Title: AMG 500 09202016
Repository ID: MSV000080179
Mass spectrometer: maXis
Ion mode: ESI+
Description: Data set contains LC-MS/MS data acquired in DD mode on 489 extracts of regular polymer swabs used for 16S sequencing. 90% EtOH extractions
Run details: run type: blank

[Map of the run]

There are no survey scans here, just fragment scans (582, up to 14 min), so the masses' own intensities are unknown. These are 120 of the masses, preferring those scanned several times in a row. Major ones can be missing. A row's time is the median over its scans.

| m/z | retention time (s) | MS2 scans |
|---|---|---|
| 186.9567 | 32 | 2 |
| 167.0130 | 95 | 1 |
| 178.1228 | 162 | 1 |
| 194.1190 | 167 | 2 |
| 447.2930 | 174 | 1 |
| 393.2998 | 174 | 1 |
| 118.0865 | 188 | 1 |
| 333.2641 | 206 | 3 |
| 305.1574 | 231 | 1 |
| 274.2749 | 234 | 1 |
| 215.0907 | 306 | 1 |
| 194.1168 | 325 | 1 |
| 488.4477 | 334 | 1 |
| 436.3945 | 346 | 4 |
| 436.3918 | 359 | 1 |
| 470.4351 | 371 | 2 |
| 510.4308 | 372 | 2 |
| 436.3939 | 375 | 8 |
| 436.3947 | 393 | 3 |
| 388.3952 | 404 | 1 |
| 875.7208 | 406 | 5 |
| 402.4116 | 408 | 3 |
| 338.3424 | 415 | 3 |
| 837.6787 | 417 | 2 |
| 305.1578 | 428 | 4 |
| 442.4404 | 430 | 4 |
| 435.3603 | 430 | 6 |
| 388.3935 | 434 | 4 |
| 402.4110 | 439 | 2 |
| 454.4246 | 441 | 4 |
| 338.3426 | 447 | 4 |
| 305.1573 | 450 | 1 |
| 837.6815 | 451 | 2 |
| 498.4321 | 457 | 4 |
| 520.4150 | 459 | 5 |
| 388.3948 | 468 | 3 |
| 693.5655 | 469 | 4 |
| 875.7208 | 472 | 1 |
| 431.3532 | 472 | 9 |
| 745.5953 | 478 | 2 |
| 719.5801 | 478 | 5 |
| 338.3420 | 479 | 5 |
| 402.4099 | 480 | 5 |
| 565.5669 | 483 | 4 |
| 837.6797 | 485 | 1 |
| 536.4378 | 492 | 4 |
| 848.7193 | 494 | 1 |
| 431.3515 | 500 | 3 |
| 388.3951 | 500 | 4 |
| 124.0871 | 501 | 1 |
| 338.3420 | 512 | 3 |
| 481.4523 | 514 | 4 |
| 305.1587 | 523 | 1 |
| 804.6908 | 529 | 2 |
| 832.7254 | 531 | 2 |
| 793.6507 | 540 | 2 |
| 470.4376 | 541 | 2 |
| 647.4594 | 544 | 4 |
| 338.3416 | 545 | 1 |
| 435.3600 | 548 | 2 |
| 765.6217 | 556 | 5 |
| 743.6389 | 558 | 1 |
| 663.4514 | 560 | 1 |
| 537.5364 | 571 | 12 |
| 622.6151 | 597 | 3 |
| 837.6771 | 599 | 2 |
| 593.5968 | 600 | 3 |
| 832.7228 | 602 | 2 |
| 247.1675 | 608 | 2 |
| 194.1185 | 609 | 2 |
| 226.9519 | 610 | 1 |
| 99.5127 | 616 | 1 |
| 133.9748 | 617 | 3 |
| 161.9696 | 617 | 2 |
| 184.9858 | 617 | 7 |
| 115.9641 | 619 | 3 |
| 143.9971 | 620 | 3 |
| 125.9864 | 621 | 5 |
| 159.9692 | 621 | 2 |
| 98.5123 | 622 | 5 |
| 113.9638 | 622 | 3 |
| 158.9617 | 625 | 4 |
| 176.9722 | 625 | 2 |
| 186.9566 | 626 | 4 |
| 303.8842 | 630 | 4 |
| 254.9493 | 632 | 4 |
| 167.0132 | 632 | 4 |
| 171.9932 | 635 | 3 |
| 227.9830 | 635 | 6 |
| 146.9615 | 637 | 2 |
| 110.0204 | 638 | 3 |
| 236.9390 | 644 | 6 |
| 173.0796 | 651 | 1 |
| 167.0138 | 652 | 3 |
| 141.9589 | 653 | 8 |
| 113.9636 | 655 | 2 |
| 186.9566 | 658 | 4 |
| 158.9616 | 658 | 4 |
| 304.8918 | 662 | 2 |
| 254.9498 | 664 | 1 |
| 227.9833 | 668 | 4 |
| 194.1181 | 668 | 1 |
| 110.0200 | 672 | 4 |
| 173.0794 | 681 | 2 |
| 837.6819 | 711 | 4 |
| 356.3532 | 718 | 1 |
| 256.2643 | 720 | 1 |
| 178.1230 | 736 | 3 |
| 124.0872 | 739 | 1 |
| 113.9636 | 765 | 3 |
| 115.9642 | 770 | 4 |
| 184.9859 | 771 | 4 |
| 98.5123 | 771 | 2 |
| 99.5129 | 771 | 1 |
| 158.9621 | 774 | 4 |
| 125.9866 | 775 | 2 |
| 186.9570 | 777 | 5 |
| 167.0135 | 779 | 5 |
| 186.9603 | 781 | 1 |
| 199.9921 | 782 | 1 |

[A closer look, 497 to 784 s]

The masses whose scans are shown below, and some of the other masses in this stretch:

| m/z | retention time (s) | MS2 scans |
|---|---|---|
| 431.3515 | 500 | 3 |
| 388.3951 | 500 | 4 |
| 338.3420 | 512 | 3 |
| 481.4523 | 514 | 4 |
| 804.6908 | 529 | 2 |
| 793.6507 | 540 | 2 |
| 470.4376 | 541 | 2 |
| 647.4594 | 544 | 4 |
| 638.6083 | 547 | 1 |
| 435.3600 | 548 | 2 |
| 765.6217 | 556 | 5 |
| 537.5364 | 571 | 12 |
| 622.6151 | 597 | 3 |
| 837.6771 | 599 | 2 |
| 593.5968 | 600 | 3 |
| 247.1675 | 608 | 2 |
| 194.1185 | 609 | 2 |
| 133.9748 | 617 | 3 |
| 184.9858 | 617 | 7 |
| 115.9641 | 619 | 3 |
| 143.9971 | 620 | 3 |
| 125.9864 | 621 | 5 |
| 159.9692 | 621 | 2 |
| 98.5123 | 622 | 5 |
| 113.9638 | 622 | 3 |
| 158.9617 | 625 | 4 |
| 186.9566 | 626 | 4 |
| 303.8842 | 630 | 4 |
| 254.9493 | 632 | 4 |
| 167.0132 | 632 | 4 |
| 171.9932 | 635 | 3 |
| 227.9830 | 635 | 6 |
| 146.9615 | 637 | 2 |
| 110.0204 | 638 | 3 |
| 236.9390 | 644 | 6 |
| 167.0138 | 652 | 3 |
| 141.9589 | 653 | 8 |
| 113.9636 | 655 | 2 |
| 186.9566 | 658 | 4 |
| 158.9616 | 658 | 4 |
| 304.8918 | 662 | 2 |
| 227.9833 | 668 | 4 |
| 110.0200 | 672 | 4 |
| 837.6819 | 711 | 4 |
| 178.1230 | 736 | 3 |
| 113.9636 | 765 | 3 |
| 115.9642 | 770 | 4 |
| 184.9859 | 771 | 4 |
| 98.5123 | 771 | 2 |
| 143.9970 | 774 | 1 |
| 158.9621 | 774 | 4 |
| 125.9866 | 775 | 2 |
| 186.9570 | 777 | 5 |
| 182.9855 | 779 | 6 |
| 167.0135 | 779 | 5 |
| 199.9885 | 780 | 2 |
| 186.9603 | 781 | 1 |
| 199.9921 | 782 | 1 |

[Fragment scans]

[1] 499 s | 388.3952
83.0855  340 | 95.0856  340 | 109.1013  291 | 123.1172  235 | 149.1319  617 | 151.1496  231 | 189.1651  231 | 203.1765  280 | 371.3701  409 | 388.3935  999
Ion formula C27H50N+; adduct and structure open.

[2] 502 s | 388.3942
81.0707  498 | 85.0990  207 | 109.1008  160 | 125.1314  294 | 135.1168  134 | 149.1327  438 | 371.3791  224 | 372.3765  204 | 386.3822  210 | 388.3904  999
Ion formula C27H50N+; adduct and structure open. Confidence 0.96. Class: Steroids and steroid derivatives.
Annotated peaks:
- 81.0707 C6H9+
- 109.1008 C8H13+
- 125.1314 C9H17+
- 135.1168 C10H15+
- 149.1327 C11H17+
- 372.3765 C27H48+•
- 388.3904 C27H50N+ (precursor)

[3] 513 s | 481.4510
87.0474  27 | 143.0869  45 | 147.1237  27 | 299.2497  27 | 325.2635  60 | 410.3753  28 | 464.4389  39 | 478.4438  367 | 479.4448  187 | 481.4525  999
Formula: undetermined. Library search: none.

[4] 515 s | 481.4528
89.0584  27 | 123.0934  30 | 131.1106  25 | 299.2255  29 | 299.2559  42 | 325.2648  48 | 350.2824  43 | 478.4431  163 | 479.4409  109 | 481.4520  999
Formula: undetermined. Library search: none.

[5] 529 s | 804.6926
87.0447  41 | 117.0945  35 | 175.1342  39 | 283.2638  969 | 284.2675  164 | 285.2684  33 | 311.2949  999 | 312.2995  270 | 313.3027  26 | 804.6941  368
[M+NH4]+ of C46H90O9; probably CCCCCCCCCCCCCCCCCC(=O)OCCOCCOCCOCCOCCOCCOC(=O)CCCCCCCCCCCCCCC or a near isomer. Confidence 0.73.
Annotated peaks:
- 87.0447 C4H7O2+
- 283.2638 C18H35O2+
- 311.2949 C20H39O2+
- 804.6941 C46H94NO9+ (precursor)

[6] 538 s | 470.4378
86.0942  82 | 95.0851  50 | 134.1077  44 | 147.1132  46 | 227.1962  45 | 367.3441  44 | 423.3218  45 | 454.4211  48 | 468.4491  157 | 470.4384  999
Formula: undetermined. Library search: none.

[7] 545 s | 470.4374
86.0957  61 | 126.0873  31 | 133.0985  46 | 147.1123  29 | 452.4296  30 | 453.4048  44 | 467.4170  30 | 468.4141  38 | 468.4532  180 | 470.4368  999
Formula: undetermined. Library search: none.

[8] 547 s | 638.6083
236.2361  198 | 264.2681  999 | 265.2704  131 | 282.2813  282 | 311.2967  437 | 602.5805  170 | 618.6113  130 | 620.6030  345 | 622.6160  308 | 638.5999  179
C40H80NO4+; most likely C40H79NO4 as [M+H]+. No structure assigned.

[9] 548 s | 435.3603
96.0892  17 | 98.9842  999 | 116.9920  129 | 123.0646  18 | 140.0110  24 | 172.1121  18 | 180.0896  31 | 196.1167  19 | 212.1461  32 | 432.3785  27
C24H52O4P+; most likely C24H51O4P as [M+H]+. No structure assigned. Confidence 0.91. Class: Organic phosphoric acids and derivatives.
Annotated peaks:
- 98.9842 H4O4P+

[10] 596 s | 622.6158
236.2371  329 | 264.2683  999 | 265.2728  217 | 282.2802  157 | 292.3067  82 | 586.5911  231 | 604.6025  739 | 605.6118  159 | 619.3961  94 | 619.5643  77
Lipid: Cer 40:1;O2 (C40H79NO3, [M+H]+).
Annotated peaks:
- 236.2371 C16H30N+
- 264.2683 C18H34N+
- 282.2802 C18H36NO+
- 586.5911 C40H76NO+
- 604.6025 C40H78NO2+

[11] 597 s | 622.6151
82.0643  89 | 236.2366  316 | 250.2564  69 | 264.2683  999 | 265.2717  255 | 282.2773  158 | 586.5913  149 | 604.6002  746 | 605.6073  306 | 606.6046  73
Fragments are those of a ceramide. Mass fits Cer 40:1;O2, C40H79NO3, as [M+H]+. Only the total of carbons and double bonds is known.
Annotated peaks:
- 82.0643 C5H8N+
- 236.2366 C16H30N+
- 264.2683 C18H34N+
- 282.2773 C18H36NO+
- 586.5913 C40H76NO+
- 604.6002 C40H78NO2+

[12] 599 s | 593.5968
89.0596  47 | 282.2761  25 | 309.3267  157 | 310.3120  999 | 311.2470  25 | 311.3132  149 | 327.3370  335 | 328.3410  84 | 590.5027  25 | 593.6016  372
C38H77N2O2+; most likely C38H76N2O2 as [M+H]+. No structure assigned. Confidence 0.97. Class: Fatty Acyls.
Annotated peaks:
- 309.3267 C20H41N2+
- 310.3120 C20H40NO+
- 327.3370 C20H43N2O+
- 593.6016 C38H77N2O2+ (precursor)
Ranked candidates for C38H76N2O2 [M+H]+:
- CCCCCCCCCCCCCCCCCC(=O)NCCNC(=O)CCCCCCCCCCCCCCCCC: 52%
- not listed: 48%

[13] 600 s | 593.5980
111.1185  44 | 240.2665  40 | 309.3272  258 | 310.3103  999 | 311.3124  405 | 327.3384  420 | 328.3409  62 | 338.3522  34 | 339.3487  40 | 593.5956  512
C38H77N2O2+; most likely C38H76N2O2 as [M+H]+. No structure assigned. Confidence 0.96. Class: Fatty Acyls.
Annotated peaks:
- 309.3272 C20H41N2+
- 310.3103 C20H40NO+
- 327.3384 C20H43N2O+
- 593.5956 C38H77N2O2+ (precursor)
Ranked candidates for C38H76N2O2 [M+H]+:
- CCCCCCCCCCCCCCCCCC(=O)NCCNC(=O)CCCCCCCCCCCCCCCCC: 52%
- not listed: 48%

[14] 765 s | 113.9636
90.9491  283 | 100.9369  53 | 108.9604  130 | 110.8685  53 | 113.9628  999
Reads as iron adduct ion (FeC2H4NO+). A better scan would help confirm this. Confidence 0.94.

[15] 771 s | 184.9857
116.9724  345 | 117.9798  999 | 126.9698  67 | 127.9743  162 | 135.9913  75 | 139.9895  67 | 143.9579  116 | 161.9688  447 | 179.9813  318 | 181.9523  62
Likely inorganic or metal-containing ion. Confidence 0.80.

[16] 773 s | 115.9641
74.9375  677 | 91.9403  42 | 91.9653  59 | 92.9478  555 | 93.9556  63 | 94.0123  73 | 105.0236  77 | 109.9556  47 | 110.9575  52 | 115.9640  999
Likely inorganic or metal-containing ion. Confidence 0.80.

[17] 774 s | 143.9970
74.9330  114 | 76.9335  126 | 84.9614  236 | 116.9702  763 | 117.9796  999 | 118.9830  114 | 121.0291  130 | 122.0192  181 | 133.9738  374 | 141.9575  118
Likely inorganic or metal-containing ion. Confidence 0.80.

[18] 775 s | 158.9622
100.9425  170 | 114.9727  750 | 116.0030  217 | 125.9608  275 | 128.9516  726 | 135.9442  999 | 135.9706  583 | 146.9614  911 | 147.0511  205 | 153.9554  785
Likely salt cluster ion. Confidence 0.80.

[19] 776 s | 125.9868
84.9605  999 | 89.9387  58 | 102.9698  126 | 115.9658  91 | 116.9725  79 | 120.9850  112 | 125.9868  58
Likely inorganic or metal-containing ion. Confidence 0.80.

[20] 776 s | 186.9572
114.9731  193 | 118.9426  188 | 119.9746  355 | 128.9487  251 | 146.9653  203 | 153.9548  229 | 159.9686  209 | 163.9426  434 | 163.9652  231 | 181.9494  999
Likely inorganic or metal-containing ion. Confidence 0.80.

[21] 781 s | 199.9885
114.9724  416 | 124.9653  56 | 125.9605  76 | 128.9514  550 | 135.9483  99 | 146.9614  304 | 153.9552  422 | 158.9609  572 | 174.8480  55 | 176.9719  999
Likely inorganic or metal-containing ion. Confidence 0.80.

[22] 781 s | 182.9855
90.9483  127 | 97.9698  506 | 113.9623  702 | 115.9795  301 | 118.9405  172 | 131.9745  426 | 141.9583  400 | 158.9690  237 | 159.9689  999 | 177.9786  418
Likely inorganic or metal-containing ion. Confidence 0.80.

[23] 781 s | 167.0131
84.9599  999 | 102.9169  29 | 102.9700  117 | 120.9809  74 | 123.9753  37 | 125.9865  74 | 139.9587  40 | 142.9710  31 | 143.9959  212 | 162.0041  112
Likely inorganic or metal-containing ion. Confidence 0.80.

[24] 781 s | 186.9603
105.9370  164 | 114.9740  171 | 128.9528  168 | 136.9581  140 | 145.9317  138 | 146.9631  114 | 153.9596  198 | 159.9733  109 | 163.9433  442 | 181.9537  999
Likely inorganic or metal-containing ion. Confidence 0.80.

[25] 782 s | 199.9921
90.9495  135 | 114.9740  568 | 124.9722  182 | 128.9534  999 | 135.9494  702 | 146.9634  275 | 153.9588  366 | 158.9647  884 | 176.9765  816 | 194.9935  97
Likely inorganic or metal-containing ion. Confidence 0.80.

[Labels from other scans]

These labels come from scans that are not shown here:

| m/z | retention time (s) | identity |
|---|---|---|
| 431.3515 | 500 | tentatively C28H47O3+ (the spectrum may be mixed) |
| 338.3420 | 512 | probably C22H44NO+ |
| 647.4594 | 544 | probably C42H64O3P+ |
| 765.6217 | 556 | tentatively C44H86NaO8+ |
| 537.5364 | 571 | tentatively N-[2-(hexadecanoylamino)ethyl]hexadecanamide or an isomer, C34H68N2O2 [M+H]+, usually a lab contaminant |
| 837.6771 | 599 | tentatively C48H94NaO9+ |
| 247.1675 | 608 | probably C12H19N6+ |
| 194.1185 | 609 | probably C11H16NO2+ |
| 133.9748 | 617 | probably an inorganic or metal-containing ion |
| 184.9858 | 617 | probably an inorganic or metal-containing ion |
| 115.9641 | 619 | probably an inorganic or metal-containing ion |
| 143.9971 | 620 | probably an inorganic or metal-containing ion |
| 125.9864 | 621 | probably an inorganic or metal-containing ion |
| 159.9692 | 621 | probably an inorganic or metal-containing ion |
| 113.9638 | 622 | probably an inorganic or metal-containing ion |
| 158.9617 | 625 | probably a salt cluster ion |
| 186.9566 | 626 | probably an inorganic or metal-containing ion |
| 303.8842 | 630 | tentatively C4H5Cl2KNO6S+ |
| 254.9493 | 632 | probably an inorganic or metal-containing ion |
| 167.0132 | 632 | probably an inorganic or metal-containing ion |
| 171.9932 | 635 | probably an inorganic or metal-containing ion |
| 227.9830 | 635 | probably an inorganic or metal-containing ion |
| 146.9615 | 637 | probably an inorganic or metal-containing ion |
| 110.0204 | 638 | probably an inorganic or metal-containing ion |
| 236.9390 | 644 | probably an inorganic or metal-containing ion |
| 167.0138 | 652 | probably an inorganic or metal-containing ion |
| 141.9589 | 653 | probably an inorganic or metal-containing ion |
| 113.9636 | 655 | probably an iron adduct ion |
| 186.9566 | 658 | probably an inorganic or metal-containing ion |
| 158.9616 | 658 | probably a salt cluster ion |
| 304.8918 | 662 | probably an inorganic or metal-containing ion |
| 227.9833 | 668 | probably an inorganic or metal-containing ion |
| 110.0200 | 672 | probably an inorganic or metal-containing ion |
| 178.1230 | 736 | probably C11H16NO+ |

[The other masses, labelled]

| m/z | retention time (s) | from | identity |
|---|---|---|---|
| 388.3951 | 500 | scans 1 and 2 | probably C27H50N+ |
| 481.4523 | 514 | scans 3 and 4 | unknown |
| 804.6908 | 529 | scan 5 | likely CCCCCCCCCCCCCCCCCC(=O)OCCOCCOCCOCCOCCOCCOC(=O)CCCCCCCCCCCCCCC or an isomer, C46H90O9 [M+NH4]+, usually a lab contaminant |
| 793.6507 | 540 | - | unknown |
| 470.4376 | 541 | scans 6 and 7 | unknown |
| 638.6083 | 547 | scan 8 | probably C40H79NO4 [M+H]+ |
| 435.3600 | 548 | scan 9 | probably C24H51O4P [M+H]+ |
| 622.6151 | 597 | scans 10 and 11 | Cer 40:1;O2, C40H79NO3 [M+H]+ |
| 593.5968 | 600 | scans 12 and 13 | probably C38H76N2O2 [M+H]+ |
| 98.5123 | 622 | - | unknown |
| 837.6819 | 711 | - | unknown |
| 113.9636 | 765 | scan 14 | probably an iron adduct ion |
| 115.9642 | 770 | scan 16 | probably an inorganic or metal-containing ion |
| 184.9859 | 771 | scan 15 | probably an inorganic or metal-containing ion |
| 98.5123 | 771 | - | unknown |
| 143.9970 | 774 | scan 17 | probably an inorganic or metal-containing ion |
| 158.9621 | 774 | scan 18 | probably a salt cluster ion |
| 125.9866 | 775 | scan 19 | probably an inorganic or metal-containing ion |
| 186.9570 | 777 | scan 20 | probably an inorganic or metal-containing ion |
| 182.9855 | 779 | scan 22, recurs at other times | probably an inorganic or metal-containing ion (perhaps background, or a peak's tail) |
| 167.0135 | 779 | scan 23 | probably an inorganic or metal-containing ion |
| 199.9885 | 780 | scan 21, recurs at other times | probably an inorganic or metal-containing ion (perhaps background, or a peak's tail) |
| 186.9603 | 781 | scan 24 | probably an inorganic or metal-containing ion |
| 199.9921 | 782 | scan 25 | probably an inorganic or metal-containing ion |